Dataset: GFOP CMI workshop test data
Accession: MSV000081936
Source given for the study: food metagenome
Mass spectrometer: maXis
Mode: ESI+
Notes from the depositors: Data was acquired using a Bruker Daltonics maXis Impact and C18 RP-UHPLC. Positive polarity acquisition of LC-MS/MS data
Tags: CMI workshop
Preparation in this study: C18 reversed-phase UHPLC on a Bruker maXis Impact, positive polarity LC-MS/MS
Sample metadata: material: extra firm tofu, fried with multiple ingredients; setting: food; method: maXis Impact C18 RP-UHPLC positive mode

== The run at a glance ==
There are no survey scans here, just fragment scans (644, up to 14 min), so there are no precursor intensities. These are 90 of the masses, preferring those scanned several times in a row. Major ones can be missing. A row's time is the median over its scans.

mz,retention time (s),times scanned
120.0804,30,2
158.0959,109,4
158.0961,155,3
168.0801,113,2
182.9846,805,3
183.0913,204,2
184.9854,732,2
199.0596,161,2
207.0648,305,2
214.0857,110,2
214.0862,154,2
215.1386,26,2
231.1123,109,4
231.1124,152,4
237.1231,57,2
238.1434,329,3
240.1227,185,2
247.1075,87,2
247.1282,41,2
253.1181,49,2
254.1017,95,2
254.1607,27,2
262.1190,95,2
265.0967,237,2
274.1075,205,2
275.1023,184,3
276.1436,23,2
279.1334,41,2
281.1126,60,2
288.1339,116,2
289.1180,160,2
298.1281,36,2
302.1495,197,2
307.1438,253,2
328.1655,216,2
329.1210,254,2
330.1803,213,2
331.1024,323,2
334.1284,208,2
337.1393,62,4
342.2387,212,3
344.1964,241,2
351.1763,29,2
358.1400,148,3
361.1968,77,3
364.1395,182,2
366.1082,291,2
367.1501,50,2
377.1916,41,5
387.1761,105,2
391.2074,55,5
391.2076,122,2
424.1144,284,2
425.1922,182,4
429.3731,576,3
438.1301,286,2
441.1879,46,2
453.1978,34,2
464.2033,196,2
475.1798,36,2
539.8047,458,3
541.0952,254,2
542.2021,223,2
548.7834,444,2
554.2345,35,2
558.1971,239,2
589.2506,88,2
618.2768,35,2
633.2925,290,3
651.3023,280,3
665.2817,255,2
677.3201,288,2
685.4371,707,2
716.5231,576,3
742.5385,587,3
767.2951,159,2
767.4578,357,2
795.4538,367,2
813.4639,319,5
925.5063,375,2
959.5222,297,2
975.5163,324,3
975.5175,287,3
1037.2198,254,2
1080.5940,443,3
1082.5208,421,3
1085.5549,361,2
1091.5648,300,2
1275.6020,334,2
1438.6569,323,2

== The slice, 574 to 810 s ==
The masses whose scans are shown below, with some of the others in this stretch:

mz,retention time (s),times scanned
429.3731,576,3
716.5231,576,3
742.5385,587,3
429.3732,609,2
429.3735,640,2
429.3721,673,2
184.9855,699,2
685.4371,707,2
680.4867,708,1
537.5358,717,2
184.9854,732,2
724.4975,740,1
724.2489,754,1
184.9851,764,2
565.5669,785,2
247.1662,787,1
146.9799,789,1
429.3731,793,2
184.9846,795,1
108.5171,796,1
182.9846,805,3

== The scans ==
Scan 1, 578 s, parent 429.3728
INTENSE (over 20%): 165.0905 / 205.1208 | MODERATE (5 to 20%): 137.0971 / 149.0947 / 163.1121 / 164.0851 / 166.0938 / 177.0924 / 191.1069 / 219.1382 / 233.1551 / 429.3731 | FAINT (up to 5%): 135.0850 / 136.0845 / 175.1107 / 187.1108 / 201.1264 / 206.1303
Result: Ion C29H49O2+, likely [M+H]+ of C29H48O2; structure open. Estimated probability 0.74. Class: Prenol lipids.
Peak assignments:
  163.1121 = C11H15O+
  165.0905 = C10H13O2+
  175.1107 = C12H15O+
  187.1108 = C13H15O+
  191.1069 = C12H15O2+
  201.1264 = C14H17O+
  219.1382 = C14H19O2+
  429.3731 = C29H49O2+ (precursor)

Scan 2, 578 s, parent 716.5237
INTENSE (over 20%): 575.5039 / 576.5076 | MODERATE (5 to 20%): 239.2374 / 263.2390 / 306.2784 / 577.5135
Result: Fragments are those of a phosphatidylethanolamine. Mass fits PE 34:2, C39H74NO8P, as [M+H]+.
Peak assignments:
  239.2374 = C16H31O+
  306.2784 = C20H36NO+
  575.5039 = C37H67O4+

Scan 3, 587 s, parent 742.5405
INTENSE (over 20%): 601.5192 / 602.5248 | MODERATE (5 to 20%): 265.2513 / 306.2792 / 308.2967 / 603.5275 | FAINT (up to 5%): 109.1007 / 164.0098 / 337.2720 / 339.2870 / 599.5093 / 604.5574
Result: phosphatidylethanolamine; PE 36:3; C41H76NO8P; [M+H]+. Sum composition; the individual chains are not resolved.
Peak assignments:
  109.1007 = C8H13+
  164.0098 = C4H7NO4P+
  265.2513 = C18H33O+
  306.2792 = C20H36NO+
  337.2720 = C21H37O3+
  601.5192 = C39H69O4+

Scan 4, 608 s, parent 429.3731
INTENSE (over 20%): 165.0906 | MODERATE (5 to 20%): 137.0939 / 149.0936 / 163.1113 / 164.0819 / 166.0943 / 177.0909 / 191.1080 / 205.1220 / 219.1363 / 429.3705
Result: Best ion formula, uncertain: C29H49O2+. This scan alone may not settle the call. Estimated probability 0.86.
Candidates for C29H48O2 [M+H]+, with the chance of each:
  Cc1c(C)c2c(c(C)c1O)CCC(C)(C=CCC(C)CCCC(C)CCCC(C)C)O2, p=0.21
  something else, p=0.79
Peak assignments:
  163.1113 = C11H15O+
  164.0819 = C10H12O2+•
  165.0906 = C10H13O2+
  177.0909 = C11H13O2+
  205.1220 = C13H17O2+
  429.3705 = C29H49O2+ (precursor)

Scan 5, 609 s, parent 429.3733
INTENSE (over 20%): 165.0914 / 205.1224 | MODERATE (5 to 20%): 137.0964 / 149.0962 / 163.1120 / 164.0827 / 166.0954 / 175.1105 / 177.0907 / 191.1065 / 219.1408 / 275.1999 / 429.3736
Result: Ion C29H49O2+, likely [M+H]+ of C29H48O2; structure open. Estimated probability 0.73. Class: Prenol lipids.
Peak assignments:
  137.0964 = C9H13O+
  149.0962 = C10H13O+
  163.1120 = C11H15O+
  164.0827 = C10H12O2+•
  165.0914 = C10H13O2+
  175.1105 = C12H15O+
  177.0907 = C11H13O2+
  191.1065 = C12H15O2+
  205.1224 = C13H17O2+
  275.1999 = C18H27O2+
  429.3736 = C29H49O2+ (precursor)

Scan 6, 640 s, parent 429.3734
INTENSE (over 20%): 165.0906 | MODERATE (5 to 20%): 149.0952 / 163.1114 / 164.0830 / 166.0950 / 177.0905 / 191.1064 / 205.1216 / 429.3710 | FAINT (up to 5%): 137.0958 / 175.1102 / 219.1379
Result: Ion formula C29H49O2+; adduct and structure open. Estimated probability 0.99.
Candidates, with the chance of each:
  Cc1c(C)c2c(c(C)c1O)C=CC(C)(CCCC(C)CCCC(C)CCCC(C)C)O2 as [M+H]+, p=0.12
  Tocopherylquinone, CC1=C(C)C(=O)C(CCC(C)(O)CCCC(C)CCCC(C)CCCC(C)C)=C(C)C1=O as [M+H-H2O]+, p=0.09
  Cc1c(C)c2c(c(C)c1O)CCC(C)(CCCC(C)CCCC(C)CCCC(C)(C)O)O2 as [M+H-H2O]+, p=0.04
  13-hydroxy-alpha-tocopherol, Cc1c(C)c2c(c(C)c1O)CCC(C)(CCCC(C)CCCC(C)CCCC(C)CO)O2 as [M+H-H2O]+, p=0.03
  something else, p=0.72
Peak assignments:
  137.0958 = C9H13O+
  149.0952 = C10H13O+
  163.1114 = C11H15O+
  164.0830 = C10H12O2+•
  165.0906 = C10H13O2+
  177.0905 = C11H13O2+
  191.1064 = C12H15O2+
  205.1216 = C13H17O2+
  219.1379 = C14H19O2+
  429.3710 = C29H49O2+ (precursor)

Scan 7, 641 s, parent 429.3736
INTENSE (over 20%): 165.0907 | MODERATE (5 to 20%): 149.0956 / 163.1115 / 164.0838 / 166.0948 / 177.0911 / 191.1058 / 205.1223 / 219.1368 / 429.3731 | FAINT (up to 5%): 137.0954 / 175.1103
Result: Ion C29H49O2+, likely [M+H]+ of C29H48O2; structure open. Estimated probability 0.74.
Peak assignments:
  137.0954 = C9H13O+
  149.0956 = C10H13O+
  163.1115 = C11H15O+
  164.0838 = C10H12O2+•
  165.0907 = C10H13O2+
  177.0911 = C11H13O2+
  191.1058 = C12H15O2+
  205.1223 = C13H17O2+
  219.1368 = C14H19O2+
  429.3731 = C29H49O2+ (precursor)

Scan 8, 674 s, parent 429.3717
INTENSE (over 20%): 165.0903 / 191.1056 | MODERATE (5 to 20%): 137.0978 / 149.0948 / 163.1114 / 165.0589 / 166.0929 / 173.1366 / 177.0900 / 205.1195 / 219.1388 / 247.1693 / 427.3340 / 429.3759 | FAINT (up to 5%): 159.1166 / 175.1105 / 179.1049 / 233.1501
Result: Ion formula C29H49O2+; adduct and structure open. Estimated probability 0.94. Class: Prenol lipids. This scan alone may not settle the call.
Peak assignments:
  149.0948 = C10H13O+
  159.1166 = C12H15+
  163.1114 = C11H15O+
  165.0903 = C10H13O2+
  175.1105 = C12H15O+
  177.0900 = C11H13O2+
  191.1056 = C12H15O2+
  247.1693 = C16H23O2+
  429.3759 = C29H49O2+ (precursor)

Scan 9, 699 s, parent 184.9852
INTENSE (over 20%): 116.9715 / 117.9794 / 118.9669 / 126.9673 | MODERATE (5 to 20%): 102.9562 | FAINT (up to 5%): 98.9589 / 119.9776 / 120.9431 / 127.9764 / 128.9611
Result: Reads as inorganic or metal-containing ion. Estimated probability 0.80.

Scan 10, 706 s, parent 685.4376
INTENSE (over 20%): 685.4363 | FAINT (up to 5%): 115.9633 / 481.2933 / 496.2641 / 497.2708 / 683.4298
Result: Best ion formula, uncertain: C42H63NaO4P+. Another ion of the same compound would help confirm this.

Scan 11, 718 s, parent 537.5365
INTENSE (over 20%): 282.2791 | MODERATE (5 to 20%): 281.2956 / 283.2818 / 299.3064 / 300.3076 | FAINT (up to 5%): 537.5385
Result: Tentatively N-[2-(hexadecanoylamino)ethyl]hexadecanamide, CCCCCCCCCCCCCCCC(=O)NCCNC(=O)CCCCCCCCCCCCCCC or a related isomer (C34H68N2O2, [M+H]+). Estimated probability 0.68.
Peak assignments:
  281.2956 = C18H37N2+
  282.2791 = C18H36NO+
  537.5385 = C34H69N2O2+ (precursor)

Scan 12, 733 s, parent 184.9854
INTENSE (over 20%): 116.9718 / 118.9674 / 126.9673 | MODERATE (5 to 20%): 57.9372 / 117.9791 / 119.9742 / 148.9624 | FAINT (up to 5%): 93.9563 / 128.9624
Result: Reads as inorganic or metal-containing ion. Estimated probability 0.80.

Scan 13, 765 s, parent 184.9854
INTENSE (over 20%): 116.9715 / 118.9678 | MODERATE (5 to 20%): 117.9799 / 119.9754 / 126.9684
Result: Reads as inorganic or metal-containing ion. Estimated probability 0.80.

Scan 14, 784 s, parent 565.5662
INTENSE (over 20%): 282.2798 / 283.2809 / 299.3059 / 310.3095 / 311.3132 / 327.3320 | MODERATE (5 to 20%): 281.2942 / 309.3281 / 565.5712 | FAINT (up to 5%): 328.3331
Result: [M+H]+ of C36H72N2O2; probably N-[2-(hexadecanoylamino)ethyl]octadecanamide, CCCCCCCCCCCCCCCCCC(=O)NCCNC(=O)CCCCCCCCCCCCCCC or a near isomer.

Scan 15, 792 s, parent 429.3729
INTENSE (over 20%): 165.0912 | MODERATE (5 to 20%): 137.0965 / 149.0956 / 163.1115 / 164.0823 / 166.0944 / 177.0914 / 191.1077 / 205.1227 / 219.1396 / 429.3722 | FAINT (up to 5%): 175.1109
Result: Ion C29H49O2+, likely [M+H]+ of C29H48O2; structure open. Estimated probability 0.73. Class: Prenol lipids.
Peak assignments:
  137.0965 = C9H13O+
  149.0956 = C10H13O+
  163.1115 = C11H15O+
  165.0912 = C10H13O2+
  175.1109 = C12H15O+
  177.0914 = C11H13O2+
  205.1227 = C13H17O2+
  429.3722 = C29H49O2+ (precursor)

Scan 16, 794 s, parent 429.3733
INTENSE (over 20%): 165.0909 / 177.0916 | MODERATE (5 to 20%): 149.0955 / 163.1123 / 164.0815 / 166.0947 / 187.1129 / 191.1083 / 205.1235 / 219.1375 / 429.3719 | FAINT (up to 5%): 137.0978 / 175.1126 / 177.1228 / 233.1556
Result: Ion formula C29H49O2+; adduct and structure open. Estimated probability 0.94. Class: Prenol lipids. This scan alone may not settle the call.
Peak assignments:
  149.0955 = C10H13O+
  163.1123 = C11H15O+
  165.0909 = C10H13O2+
  219.1375 = C14H19O2+
  429.3719 = C29H49O2+ (precursor)

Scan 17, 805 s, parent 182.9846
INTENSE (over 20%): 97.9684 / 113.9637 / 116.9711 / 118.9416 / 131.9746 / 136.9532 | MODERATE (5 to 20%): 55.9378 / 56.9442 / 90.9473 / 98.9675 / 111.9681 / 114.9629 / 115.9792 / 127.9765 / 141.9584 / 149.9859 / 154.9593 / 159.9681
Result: Reads as inorganic or metal-containing ion. Estimated probability 0.80.

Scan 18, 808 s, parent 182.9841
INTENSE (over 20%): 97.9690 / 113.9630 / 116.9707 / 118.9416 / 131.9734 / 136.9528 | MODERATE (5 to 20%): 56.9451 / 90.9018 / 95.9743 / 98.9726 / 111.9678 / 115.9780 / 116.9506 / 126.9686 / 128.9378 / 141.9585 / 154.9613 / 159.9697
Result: Reads as inorganic or metal-containing ion. Estimated probability 0.80.

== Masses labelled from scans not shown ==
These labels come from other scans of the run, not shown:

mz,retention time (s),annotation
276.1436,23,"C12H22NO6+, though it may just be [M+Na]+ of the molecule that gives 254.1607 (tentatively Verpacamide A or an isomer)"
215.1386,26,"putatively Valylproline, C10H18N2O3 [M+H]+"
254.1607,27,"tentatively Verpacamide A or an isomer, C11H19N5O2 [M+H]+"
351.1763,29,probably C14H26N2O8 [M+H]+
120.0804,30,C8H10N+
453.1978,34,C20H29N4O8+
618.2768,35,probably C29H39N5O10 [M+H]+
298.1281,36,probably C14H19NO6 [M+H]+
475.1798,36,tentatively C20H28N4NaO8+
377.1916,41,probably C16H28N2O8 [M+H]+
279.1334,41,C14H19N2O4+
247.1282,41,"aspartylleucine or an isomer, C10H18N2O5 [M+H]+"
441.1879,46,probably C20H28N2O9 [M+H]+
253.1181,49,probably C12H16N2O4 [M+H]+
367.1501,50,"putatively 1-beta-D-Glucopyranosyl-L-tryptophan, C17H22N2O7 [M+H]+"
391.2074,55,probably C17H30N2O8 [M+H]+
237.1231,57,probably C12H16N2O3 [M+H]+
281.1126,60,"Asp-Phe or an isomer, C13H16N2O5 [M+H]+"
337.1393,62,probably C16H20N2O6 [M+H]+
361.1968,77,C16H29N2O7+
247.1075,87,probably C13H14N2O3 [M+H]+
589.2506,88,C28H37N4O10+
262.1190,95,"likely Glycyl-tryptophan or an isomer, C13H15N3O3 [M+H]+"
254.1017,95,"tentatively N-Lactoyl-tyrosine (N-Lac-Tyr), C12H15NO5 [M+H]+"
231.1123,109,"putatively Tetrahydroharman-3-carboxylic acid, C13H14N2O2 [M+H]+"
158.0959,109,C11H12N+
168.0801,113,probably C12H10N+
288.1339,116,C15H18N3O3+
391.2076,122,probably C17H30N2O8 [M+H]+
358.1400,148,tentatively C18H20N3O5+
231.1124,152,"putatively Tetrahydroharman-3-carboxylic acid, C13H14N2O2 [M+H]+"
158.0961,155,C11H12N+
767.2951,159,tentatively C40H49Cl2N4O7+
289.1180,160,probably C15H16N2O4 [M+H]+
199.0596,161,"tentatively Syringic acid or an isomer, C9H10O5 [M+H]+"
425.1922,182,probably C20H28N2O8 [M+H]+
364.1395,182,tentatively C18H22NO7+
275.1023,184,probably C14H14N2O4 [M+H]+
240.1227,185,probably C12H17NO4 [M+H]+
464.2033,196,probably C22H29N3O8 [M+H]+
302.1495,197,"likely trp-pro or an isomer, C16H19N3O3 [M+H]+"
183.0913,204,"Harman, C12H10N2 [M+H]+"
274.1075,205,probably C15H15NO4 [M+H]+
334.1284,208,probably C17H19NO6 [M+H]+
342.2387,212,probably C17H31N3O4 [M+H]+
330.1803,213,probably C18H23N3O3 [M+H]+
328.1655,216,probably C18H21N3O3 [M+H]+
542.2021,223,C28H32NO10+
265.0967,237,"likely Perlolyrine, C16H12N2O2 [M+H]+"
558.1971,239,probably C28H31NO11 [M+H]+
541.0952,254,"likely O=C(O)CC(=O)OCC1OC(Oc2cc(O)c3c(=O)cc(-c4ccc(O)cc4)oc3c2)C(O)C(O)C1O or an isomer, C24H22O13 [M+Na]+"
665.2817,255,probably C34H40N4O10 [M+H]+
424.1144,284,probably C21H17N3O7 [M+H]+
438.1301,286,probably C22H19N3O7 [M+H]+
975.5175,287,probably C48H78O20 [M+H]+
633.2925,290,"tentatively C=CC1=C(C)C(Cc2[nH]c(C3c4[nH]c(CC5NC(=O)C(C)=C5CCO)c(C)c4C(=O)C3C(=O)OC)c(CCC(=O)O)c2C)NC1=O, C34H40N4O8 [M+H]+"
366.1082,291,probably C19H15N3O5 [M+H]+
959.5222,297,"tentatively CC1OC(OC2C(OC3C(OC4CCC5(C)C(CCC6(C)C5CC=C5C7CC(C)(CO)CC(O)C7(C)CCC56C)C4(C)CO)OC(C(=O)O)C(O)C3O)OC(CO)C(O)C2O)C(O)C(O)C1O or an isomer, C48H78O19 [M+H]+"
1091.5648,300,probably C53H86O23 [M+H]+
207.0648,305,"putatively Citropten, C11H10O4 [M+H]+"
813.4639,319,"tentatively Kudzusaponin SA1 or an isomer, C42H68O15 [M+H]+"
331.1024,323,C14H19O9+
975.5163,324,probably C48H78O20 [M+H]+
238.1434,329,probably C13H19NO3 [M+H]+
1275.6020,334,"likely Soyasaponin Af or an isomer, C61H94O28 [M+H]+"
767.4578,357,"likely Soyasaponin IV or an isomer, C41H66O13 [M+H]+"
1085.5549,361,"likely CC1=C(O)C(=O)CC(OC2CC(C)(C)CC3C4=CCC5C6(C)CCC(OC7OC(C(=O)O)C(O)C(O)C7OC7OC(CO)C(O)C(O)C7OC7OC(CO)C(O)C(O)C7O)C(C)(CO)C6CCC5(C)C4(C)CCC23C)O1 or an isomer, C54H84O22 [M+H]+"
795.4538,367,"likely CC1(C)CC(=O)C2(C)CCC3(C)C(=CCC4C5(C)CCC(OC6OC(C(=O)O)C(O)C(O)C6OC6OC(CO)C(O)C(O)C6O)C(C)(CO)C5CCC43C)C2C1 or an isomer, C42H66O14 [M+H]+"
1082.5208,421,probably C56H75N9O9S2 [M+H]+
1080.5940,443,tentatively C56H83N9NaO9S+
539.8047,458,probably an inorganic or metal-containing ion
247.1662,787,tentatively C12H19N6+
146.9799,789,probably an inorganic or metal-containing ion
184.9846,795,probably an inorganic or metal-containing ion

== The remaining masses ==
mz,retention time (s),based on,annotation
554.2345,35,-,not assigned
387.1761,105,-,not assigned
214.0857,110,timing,probably [M+H-NH3]+ of the molecule that gives 231.1123 (putatively Tetrahydroharman-3-carboxylic acid)
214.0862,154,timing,probably [M+H-NH3]+ of the molecule that gives 231.1124 (putatively Tetrahydroharman-3-carboxylic acid)
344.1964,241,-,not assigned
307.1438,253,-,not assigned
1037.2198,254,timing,probably [2M+H]+ of the molecule that gives 541.0952 (C24H22O13)
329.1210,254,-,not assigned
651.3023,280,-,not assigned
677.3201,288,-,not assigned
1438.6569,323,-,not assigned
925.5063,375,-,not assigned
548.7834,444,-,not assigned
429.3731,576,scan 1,probably C29H48O2 [M+H]+
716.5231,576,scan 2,"PE 34:2, C39H74NO8P [M+H]+"
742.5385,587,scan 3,"PE 36:3, C41H76NO8P [M+H]+"
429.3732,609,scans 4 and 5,probably C29H48O2 [M+H]+
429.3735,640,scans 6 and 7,probably C29H48O2 [M+H]+
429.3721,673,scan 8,probably C29H49O2+
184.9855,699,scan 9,probably an inorganic or metal-containing ion
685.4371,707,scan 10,tentatively C42H63NaO4P+
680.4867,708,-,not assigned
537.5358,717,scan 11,"tentatively N-[2-(hexadecanoylamino)ethyl]hexadecanamide or an isomer, C34H68N2O2 [M+H]+, usually a lab contaminant"
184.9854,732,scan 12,probably an inorganic or metal-containing ion
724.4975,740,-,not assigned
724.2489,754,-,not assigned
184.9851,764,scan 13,probably an inorganic or metal-containing ion
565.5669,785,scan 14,"likely N-[2-(hexadecanoylamino)ethyl]octadecanamide or an isomer, C36H72N2O2 [M+H]+, usually a lab contaminant"
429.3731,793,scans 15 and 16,probably C29H48O2 [M+H]+
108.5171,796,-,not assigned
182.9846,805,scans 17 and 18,probably an inorganic or metal-containing ion

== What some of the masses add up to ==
- At 109 s, 2 masses probably come from one molecule, putatively Tetrahydroharman-3-carboxylic acid (C13H14N2O2): 231.1123 [M+H]+ and 214.0857 [M+H-NH3]+.
- At 152 s, 2 masses probably come from one molecule, putatively Tetrahydroharman-3-carboxylic acid (C13H14N2O2): 231.1124 [M+H]+ and 214.0862 [M+H-NH3]+.
- At 254 s, 2 masses probably come from one molecule, likely O=C(O)CC(=O)OCC1OC(Oc2cc(O)c3c(=O)cc(-c4ccc(O)cc4)oc3c2)C(O)C(O)C1O or an isomer (C24H22O13): 541.0952 [M+Na]+ and 1037.2198 [2M+H]+.